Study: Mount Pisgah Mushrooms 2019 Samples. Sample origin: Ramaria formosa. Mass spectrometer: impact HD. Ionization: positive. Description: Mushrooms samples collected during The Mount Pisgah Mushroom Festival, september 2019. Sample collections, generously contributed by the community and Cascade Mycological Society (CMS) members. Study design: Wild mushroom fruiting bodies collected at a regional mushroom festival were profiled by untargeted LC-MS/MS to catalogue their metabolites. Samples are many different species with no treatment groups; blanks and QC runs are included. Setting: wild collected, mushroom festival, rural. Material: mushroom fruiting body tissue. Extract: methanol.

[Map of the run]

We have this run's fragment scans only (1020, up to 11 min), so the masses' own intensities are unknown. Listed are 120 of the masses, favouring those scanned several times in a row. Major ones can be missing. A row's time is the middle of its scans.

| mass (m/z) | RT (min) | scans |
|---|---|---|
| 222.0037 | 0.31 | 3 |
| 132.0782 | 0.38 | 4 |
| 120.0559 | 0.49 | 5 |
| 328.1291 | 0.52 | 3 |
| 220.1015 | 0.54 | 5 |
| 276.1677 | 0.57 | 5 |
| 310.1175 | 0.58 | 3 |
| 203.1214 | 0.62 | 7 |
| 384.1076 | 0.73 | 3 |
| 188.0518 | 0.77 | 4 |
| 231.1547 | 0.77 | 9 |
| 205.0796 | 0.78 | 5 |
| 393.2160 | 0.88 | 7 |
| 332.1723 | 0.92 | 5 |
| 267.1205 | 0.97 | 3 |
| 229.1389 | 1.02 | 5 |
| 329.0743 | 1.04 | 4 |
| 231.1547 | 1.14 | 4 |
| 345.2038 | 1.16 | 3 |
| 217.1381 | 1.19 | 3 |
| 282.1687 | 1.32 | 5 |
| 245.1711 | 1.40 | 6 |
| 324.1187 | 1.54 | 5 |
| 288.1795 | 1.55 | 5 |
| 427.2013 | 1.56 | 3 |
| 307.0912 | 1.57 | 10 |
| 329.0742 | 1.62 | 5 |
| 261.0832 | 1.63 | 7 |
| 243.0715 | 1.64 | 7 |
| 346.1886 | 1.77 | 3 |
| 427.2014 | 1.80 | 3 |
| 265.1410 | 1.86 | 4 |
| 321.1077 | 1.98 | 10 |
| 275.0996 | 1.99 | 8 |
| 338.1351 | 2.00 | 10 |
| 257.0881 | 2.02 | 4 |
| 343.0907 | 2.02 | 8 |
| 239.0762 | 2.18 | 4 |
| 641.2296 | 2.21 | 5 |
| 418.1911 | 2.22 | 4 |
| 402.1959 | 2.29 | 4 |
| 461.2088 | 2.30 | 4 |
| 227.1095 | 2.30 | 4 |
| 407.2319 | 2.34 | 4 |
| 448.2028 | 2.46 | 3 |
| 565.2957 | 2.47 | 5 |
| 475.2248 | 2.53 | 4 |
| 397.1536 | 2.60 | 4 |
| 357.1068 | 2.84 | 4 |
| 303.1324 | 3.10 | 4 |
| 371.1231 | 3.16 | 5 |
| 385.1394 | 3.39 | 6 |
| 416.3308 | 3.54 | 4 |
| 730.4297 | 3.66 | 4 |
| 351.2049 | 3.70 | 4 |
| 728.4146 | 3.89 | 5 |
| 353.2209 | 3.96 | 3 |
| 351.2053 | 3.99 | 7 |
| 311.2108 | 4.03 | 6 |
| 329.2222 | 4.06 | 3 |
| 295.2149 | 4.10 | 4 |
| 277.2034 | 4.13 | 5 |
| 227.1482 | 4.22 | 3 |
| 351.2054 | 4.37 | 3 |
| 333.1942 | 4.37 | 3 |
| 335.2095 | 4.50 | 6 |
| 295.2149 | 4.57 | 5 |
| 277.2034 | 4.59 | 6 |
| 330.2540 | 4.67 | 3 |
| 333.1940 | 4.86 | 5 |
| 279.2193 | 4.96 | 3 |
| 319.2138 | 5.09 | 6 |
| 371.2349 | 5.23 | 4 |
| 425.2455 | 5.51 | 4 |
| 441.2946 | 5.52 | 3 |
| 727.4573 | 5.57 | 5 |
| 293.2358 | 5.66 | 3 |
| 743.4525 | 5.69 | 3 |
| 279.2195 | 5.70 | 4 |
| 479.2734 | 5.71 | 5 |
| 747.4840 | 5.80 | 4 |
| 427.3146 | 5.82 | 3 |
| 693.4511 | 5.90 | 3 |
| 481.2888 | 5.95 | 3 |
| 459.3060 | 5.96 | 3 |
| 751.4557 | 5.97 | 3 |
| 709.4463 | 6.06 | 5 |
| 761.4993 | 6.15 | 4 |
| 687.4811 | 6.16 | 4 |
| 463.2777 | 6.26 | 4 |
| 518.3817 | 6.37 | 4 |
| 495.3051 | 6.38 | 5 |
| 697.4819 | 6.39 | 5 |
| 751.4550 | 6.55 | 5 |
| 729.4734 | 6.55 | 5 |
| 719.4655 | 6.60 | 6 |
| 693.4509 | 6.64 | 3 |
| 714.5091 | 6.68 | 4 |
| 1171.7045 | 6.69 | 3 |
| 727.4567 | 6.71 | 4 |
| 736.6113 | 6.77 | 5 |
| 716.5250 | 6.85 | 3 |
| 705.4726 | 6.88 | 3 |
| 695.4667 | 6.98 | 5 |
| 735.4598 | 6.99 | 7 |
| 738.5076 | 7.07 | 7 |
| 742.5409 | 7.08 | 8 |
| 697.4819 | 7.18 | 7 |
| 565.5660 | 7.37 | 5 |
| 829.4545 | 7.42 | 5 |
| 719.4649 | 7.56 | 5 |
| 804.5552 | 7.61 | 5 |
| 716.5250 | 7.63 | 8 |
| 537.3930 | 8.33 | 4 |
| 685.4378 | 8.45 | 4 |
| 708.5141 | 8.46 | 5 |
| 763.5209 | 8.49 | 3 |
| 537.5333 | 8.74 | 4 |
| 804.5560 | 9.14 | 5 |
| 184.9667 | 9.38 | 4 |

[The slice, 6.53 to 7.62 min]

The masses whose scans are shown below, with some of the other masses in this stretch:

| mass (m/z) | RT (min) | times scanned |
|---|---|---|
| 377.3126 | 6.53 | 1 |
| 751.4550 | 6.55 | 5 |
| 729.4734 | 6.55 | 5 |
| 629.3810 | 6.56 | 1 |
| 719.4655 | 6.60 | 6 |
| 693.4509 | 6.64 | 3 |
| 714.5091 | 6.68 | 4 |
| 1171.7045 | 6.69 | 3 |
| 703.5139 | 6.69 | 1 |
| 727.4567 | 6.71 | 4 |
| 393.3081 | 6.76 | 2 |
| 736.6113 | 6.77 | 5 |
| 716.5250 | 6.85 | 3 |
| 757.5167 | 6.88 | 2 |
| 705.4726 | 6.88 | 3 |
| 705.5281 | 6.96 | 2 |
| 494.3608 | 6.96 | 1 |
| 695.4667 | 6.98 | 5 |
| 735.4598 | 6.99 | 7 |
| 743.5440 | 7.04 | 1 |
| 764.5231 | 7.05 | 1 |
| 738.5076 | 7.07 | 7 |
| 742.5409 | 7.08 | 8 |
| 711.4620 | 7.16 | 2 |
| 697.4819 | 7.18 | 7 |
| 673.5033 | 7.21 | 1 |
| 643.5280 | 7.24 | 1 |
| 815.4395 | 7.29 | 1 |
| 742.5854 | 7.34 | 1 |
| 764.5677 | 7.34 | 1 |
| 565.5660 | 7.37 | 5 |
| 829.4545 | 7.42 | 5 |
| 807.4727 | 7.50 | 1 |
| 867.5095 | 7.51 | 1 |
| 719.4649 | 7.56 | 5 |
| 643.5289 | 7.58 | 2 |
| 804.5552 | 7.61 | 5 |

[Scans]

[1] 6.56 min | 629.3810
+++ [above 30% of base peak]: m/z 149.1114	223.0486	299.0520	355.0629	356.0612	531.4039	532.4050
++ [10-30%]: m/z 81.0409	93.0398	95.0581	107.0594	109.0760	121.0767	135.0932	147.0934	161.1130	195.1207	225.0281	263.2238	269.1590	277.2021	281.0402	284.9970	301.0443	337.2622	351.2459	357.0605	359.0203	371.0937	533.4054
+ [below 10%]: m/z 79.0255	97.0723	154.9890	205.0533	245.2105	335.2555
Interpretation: Mass differences fit H3PO4 to 531.4039. Small ions: 109.0760 C6H9N2+. No formula scored well. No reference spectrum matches.

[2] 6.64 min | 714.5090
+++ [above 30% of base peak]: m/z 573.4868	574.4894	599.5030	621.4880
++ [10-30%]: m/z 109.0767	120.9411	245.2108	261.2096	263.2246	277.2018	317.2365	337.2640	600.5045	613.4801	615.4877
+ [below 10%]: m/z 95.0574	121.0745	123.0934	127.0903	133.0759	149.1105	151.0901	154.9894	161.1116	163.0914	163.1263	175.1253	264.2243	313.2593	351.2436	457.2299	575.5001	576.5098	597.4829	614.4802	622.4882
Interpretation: phosphatidylethanolamine; PE 34:3; C39H72NO8P; [M+H]+.
Fragment ions:
m/z 615.4877 C38H65NO5+•
m/z 614.4802 C38H64NO5+
m/z 573.4868 C37H65O4+
m/z 317.2365 C20H31NO2+•
m/z 277.2018 C14H29O5+
m/z 263.2246 C17H29NO+•
m/z 261.2096 C17H27NO+•
m/z 245.2108 C14H29O3+
m/z 154.9894 C6H4O3P+

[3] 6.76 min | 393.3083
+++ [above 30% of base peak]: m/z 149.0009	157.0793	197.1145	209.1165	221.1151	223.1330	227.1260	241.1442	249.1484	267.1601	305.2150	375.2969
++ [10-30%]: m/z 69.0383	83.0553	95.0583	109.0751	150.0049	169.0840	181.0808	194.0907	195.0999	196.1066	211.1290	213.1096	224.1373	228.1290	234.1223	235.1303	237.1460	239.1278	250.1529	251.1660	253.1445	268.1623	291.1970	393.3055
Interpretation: Mass differences fit H2O to 375.2969. No formula scored well. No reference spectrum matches.

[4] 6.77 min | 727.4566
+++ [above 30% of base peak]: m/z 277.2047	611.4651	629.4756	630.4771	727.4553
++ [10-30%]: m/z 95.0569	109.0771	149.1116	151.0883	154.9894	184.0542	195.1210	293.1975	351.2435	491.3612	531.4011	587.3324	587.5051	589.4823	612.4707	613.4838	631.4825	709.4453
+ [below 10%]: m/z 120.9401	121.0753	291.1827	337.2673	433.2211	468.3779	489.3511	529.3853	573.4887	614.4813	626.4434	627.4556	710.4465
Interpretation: Mass differences fit H2O to 709.4453, H3PO4 to 629.4756. Small ions: 121.0753 C7H9N2+. No formula scored well. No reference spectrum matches.

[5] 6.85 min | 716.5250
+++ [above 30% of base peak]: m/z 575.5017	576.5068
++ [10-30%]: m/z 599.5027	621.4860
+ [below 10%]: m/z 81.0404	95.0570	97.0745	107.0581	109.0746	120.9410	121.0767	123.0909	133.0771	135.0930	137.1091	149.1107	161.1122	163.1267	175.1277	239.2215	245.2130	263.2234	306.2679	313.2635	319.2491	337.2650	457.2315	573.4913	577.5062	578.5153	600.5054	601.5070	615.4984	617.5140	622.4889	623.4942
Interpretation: [M+H]+ of PE 34:2, C39H74NO8P (rule-based lipid annotation).
Fragment ions:
m/z 621.4860 C34H70O7P+ (loss of C5H5NO)
m/z 575.5017 C37H67O4+

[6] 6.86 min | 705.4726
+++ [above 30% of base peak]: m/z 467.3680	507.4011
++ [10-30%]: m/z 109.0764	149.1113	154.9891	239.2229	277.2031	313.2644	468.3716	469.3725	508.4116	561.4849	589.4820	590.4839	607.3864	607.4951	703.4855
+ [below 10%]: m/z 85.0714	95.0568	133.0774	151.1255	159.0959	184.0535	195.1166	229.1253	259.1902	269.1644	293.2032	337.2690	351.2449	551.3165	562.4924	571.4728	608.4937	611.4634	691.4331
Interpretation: Mass differences fit H3PO4 to 607.4951. Small ions: 109.0764 C6H9N2+. No formula scored well. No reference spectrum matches.

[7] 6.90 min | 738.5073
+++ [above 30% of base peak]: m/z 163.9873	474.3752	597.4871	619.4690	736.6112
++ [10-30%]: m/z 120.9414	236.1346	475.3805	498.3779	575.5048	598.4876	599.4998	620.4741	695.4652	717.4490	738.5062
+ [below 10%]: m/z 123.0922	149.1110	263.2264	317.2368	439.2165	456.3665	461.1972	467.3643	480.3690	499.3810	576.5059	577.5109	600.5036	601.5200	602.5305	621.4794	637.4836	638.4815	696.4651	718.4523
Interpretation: Tentative composition C41H73NO8P+. This scan alone may not settle the call.

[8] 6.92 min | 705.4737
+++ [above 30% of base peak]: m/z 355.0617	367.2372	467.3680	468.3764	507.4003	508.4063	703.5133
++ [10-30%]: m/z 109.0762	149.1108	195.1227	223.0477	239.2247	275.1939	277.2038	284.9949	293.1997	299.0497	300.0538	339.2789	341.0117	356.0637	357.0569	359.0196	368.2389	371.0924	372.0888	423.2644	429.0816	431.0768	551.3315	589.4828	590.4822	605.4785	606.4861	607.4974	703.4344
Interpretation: Mass differences fit H3PO4 to 607.4974. Small ions: 109.0762 C6H9N2+. No formula scored well. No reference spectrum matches.

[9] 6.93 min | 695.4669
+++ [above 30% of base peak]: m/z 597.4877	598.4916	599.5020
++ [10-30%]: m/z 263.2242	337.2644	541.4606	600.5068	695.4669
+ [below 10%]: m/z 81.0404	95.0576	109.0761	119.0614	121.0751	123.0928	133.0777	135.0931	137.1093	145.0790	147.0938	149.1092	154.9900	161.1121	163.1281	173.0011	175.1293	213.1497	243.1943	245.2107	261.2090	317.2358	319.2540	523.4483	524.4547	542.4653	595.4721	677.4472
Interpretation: Tentative composition C39H68O8P+. Estimated probability 0.60.
Fragment ions:
m/z 695.4669 C39H68O8P+ (precursor)
m/z 599.5020 C39H67O4+ (loss of HO4P)
m/z 597.4877 C39H65O4+ (loss of H3PO4)
m/z 595.4721 C39H63O4+
m/z 541.4606 C36H61O3+
m/z 154.9900 C6H4O3P+

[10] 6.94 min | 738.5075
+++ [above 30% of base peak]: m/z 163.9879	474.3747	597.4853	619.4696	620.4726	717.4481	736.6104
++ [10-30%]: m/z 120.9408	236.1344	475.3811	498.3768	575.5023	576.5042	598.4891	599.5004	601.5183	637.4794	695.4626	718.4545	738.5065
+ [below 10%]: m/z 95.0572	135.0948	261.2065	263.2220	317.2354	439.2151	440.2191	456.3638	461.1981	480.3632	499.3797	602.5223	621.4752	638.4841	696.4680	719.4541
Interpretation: Tentative composition C41H73NO8P+. This scan alone may not settle the call.

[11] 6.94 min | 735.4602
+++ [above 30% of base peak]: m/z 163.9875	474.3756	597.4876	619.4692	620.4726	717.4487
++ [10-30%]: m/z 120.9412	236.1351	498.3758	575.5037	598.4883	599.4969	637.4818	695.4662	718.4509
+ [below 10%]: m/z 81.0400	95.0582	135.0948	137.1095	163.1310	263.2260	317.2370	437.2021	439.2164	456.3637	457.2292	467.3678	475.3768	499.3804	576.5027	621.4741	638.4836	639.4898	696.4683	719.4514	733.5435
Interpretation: Tentative composition C39H69NaO9P+. This scan alone may not settle the call.

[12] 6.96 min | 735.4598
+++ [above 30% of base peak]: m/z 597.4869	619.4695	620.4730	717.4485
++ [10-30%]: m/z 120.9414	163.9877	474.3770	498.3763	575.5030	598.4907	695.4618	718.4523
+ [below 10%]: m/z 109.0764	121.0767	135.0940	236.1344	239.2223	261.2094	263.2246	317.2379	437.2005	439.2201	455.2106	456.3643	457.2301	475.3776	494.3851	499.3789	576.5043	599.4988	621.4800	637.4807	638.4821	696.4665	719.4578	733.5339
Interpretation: Tentative composition C39H69NaO9P+. This scan alone may not settle the call. Estimated probability 0.75.
Fragment ions:
m/z 717.4485 C39H67NaO8P+ (loss of H2O)
m/z 637.4807 C39H66NaO5+ (loss of H3PO4)
m/z 599.4988 C37H68NaO4+
m/z 597.4869 C37H66NaO4+
m/z 439.2201 C21H37NaO6P+

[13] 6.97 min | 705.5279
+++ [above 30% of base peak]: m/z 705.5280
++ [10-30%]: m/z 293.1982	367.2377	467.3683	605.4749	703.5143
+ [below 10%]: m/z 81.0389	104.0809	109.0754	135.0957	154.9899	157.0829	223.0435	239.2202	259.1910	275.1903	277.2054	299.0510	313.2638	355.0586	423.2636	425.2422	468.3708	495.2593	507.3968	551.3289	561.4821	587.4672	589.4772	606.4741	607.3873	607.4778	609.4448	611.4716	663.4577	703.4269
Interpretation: Small ions: 109.0754 C6H9N2+. No formula scored well. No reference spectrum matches.

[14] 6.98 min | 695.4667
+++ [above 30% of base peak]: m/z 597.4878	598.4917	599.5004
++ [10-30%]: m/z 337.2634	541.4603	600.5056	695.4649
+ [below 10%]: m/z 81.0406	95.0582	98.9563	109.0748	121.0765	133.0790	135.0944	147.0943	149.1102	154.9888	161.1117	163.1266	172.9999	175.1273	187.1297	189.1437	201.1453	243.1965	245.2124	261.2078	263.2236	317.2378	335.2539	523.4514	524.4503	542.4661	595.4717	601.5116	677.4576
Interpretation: Tentative composition C39H68O8P+. Estimated probability 0.60.
Fragment ions:
m/z 599.5004 C39H67O4+ (loss of HO4P)
m/z 597.4878 C39H65O4+ (loss of H3PO4)
m/z 541.4603 C36H61O3+
m/z 154.9888 C6H4O3P+

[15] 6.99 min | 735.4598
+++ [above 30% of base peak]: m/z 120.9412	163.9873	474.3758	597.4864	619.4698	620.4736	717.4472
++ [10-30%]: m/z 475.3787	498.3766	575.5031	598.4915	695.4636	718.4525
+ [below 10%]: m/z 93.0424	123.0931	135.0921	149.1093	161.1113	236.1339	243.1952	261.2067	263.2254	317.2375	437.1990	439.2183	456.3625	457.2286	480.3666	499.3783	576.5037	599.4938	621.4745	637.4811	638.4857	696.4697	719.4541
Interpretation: Tentative composition C39H69NaO9P+. This scan alone may not settle the call. Estimated probability 0.76.
Fragment ions:
m/z 717.4472 C39H67NaO8P+ (loss of H2O)
m/z 637.4811 C39H66NaO5+ (loss of H3PO4)
m/z 597.4864 C37H66NaO4+

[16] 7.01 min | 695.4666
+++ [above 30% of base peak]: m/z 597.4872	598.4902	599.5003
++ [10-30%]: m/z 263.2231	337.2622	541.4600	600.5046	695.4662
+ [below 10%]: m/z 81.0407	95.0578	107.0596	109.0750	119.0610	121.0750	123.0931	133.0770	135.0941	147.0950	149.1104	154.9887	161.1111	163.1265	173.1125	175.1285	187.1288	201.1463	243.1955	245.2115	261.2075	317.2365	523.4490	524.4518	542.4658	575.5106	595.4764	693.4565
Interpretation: Tentative composition C39H68O8P+. Estimated probability 0.60.
Fragment ions:
m/z 695.4662 C39H68O8P+ (precursor)
m/z 599.5003 C39H67O4+ (loss of HO4P)
m/z 597.4872 C39H65O4+ (loss of H3PO4)
m/z 541.4600 C36H61O3+
m/z 263.2231 C14H31O4+
m/z 261.2075 C14H29O4+
m/z 243.1955 C14H27O3+
m/z 154.9887 C6H4O3P+

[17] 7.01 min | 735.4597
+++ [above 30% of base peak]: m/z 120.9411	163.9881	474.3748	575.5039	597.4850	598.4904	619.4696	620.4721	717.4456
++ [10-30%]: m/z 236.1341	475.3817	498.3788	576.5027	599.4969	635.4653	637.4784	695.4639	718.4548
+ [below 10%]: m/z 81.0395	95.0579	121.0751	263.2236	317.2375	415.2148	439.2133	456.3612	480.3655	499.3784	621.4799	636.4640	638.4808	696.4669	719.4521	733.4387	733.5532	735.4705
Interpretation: Tentative composition C39H69NaO9P+. This scan alone may not settle the call.

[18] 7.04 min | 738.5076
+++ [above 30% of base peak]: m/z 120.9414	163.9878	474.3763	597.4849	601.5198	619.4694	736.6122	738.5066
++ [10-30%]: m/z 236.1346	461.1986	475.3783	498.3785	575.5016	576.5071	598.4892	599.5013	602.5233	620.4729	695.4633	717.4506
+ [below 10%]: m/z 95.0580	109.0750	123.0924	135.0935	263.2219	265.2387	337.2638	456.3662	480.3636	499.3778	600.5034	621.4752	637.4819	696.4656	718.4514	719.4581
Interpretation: Tentative composition C41H73NO8P+. This scan alone may not settle the call.

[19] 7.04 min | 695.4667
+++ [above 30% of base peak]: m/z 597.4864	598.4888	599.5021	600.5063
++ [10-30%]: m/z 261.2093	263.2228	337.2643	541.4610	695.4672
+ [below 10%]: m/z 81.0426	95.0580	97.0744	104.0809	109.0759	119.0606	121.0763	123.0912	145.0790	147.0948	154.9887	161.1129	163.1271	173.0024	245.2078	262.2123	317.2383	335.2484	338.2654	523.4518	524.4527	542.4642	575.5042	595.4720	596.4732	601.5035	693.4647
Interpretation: Likely the lipid PA 34:2 (C37H69O8P, [M+Na]+). This scan alone may not settle the call. Estimated probability 0.80.
Fragment ions:
m/z 599.5021 C37H68NaO4+ (loss of HO4P)
m/z 597.4864 C37H66NaO4+ (loss of H3PO4)
m/z 575.5042 C35H68NaO4+
m/z 523.4518 C36H59O2+
m/z 263.2228 C14H31O4+
m/z 154.9887 C6H4O3P+

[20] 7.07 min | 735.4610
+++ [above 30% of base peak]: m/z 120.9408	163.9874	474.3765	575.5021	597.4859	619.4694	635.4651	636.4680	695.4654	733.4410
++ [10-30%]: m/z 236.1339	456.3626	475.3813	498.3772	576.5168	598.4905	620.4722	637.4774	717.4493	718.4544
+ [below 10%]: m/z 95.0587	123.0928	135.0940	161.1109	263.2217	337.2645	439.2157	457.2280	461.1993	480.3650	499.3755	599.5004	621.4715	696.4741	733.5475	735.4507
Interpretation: Tentative composition C39H69NaO9P+. This scan alone may not settle the call.

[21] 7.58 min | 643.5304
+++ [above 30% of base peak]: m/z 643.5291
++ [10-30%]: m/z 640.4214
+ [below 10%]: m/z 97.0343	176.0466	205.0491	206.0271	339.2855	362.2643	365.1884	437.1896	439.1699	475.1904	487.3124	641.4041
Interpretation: Tentative composition C41H71O5+.

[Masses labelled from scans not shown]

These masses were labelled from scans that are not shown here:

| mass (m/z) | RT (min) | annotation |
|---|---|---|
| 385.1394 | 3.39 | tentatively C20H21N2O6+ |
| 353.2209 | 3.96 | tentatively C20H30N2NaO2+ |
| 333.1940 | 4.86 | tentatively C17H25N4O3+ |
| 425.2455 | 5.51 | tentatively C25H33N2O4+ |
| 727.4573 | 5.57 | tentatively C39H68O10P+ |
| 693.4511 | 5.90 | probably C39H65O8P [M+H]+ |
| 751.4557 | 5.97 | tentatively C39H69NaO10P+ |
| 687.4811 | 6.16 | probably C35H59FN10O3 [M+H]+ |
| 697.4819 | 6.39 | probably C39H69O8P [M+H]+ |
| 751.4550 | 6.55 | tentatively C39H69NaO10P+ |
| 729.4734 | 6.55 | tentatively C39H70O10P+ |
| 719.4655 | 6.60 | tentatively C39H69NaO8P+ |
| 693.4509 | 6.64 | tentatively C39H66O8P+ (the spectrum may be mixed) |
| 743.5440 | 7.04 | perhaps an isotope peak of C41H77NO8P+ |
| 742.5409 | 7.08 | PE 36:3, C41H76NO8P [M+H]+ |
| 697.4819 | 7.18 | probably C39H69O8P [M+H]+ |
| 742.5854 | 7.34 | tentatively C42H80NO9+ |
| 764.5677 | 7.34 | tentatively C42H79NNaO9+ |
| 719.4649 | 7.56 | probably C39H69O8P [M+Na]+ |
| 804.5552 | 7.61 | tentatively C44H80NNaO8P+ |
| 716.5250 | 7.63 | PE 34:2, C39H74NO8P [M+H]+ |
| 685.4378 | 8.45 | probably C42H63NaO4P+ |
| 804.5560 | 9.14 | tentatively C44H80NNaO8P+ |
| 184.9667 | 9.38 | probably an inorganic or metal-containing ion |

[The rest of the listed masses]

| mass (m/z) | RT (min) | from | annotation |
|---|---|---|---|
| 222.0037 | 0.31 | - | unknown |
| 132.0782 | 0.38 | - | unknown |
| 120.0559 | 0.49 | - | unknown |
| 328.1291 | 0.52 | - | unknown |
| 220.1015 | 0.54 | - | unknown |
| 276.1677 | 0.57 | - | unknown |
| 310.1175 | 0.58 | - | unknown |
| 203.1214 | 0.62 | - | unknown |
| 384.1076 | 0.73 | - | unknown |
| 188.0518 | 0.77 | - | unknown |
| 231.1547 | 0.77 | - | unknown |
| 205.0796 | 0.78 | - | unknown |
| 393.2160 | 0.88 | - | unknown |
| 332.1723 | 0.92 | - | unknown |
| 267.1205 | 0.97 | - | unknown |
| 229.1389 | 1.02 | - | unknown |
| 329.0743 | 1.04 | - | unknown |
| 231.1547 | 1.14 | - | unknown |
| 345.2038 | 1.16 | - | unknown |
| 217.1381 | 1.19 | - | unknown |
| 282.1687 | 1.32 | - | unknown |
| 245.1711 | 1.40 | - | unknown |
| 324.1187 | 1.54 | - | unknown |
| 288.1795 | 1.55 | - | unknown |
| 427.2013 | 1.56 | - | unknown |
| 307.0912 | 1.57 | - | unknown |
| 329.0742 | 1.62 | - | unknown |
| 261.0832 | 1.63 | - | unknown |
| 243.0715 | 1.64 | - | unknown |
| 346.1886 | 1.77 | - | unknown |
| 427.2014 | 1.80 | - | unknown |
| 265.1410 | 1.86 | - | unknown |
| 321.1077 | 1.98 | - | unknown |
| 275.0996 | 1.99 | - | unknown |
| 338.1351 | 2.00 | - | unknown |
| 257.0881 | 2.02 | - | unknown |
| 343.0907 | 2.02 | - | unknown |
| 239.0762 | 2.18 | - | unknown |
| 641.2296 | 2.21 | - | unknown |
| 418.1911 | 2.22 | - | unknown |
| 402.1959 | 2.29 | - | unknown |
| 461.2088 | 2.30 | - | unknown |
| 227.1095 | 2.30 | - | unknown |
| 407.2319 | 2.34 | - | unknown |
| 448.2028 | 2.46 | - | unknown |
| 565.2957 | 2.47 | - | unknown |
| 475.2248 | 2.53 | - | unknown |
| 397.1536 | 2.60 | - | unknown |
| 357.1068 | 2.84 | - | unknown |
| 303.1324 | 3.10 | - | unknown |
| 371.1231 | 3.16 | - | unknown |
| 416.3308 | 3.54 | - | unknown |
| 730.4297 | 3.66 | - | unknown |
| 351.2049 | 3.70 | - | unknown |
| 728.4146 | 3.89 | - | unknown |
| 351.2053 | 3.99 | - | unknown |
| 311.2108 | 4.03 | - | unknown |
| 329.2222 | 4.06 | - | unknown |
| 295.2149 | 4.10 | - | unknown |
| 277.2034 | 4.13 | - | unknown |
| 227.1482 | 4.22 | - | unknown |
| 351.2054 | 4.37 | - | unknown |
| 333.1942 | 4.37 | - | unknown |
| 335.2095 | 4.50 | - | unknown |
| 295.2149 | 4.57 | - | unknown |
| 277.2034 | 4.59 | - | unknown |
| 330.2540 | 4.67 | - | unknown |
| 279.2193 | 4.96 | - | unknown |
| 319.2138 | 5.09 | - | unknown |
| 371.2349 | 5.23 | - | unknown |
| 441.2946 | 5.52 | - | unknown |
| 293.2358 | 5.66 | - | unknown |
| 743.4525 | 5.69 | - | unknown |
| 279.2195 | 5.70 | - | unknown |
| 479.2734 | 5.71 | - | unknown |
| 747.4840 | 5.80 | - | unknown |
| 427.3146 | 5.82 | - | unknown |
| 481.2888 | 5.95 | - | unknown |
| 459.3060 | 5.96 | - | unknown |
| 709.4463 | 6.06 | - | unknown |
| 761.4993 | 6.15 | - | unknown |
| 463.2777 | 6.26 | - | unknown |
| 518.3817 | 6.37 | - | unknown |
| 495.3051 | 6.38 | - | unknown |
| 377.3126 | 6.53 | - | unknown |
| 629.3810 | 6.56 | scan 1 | unknown |
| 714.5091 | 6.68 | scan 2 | PE 34:3, C39H72NO8P [M+H]+ |
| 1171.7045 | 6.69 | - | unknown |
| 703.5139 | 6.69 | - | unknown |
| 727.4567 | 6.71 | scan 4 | unknown |
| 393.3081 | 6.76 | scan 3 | unknown |
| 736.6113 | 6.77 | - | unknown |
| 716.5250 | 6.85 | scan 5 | PE 34:2, C39H74NO8P [M+H]+ |
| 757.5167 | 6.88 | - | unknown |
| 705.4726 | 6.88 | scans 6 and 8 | unknown |
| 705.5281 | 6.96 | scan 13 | unknown |
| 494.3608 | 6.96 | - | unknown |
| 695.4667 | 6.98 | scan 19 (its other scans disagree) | likely PA 34:2, C37H69O8P [M+Na]+ |
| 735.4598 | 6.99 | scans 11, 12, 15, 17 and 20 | tentatively C39H69NaO9P+ |
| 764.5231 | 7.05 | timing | probably [M+Na]+ of the molecule that gives 742.5409 (PE 36:3) |
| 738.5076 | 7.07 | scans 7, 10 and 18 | tentatively C41H73NO8P+ |
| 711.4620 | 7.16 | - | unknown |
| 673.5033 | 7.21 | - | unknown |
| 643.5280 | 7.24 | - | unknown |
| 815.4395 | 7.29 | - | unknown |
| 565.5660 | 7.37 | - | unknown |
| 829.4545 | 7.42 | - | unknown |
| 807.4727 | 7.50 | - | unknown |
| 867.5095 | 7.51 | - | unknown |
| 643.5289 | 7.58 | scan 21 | tentatively C41H71O5+ |
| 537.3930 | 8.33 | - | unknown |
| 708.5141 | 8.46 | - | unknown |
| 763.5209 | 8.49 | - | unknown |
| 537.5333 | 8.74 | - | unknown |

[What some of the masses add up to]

- At 7.08 min, 2 masses probably come from one molecule, PE 36:3 (C41H76NO8P): 742.5409 [M+H]+ and 764.5231 [M+Na]+.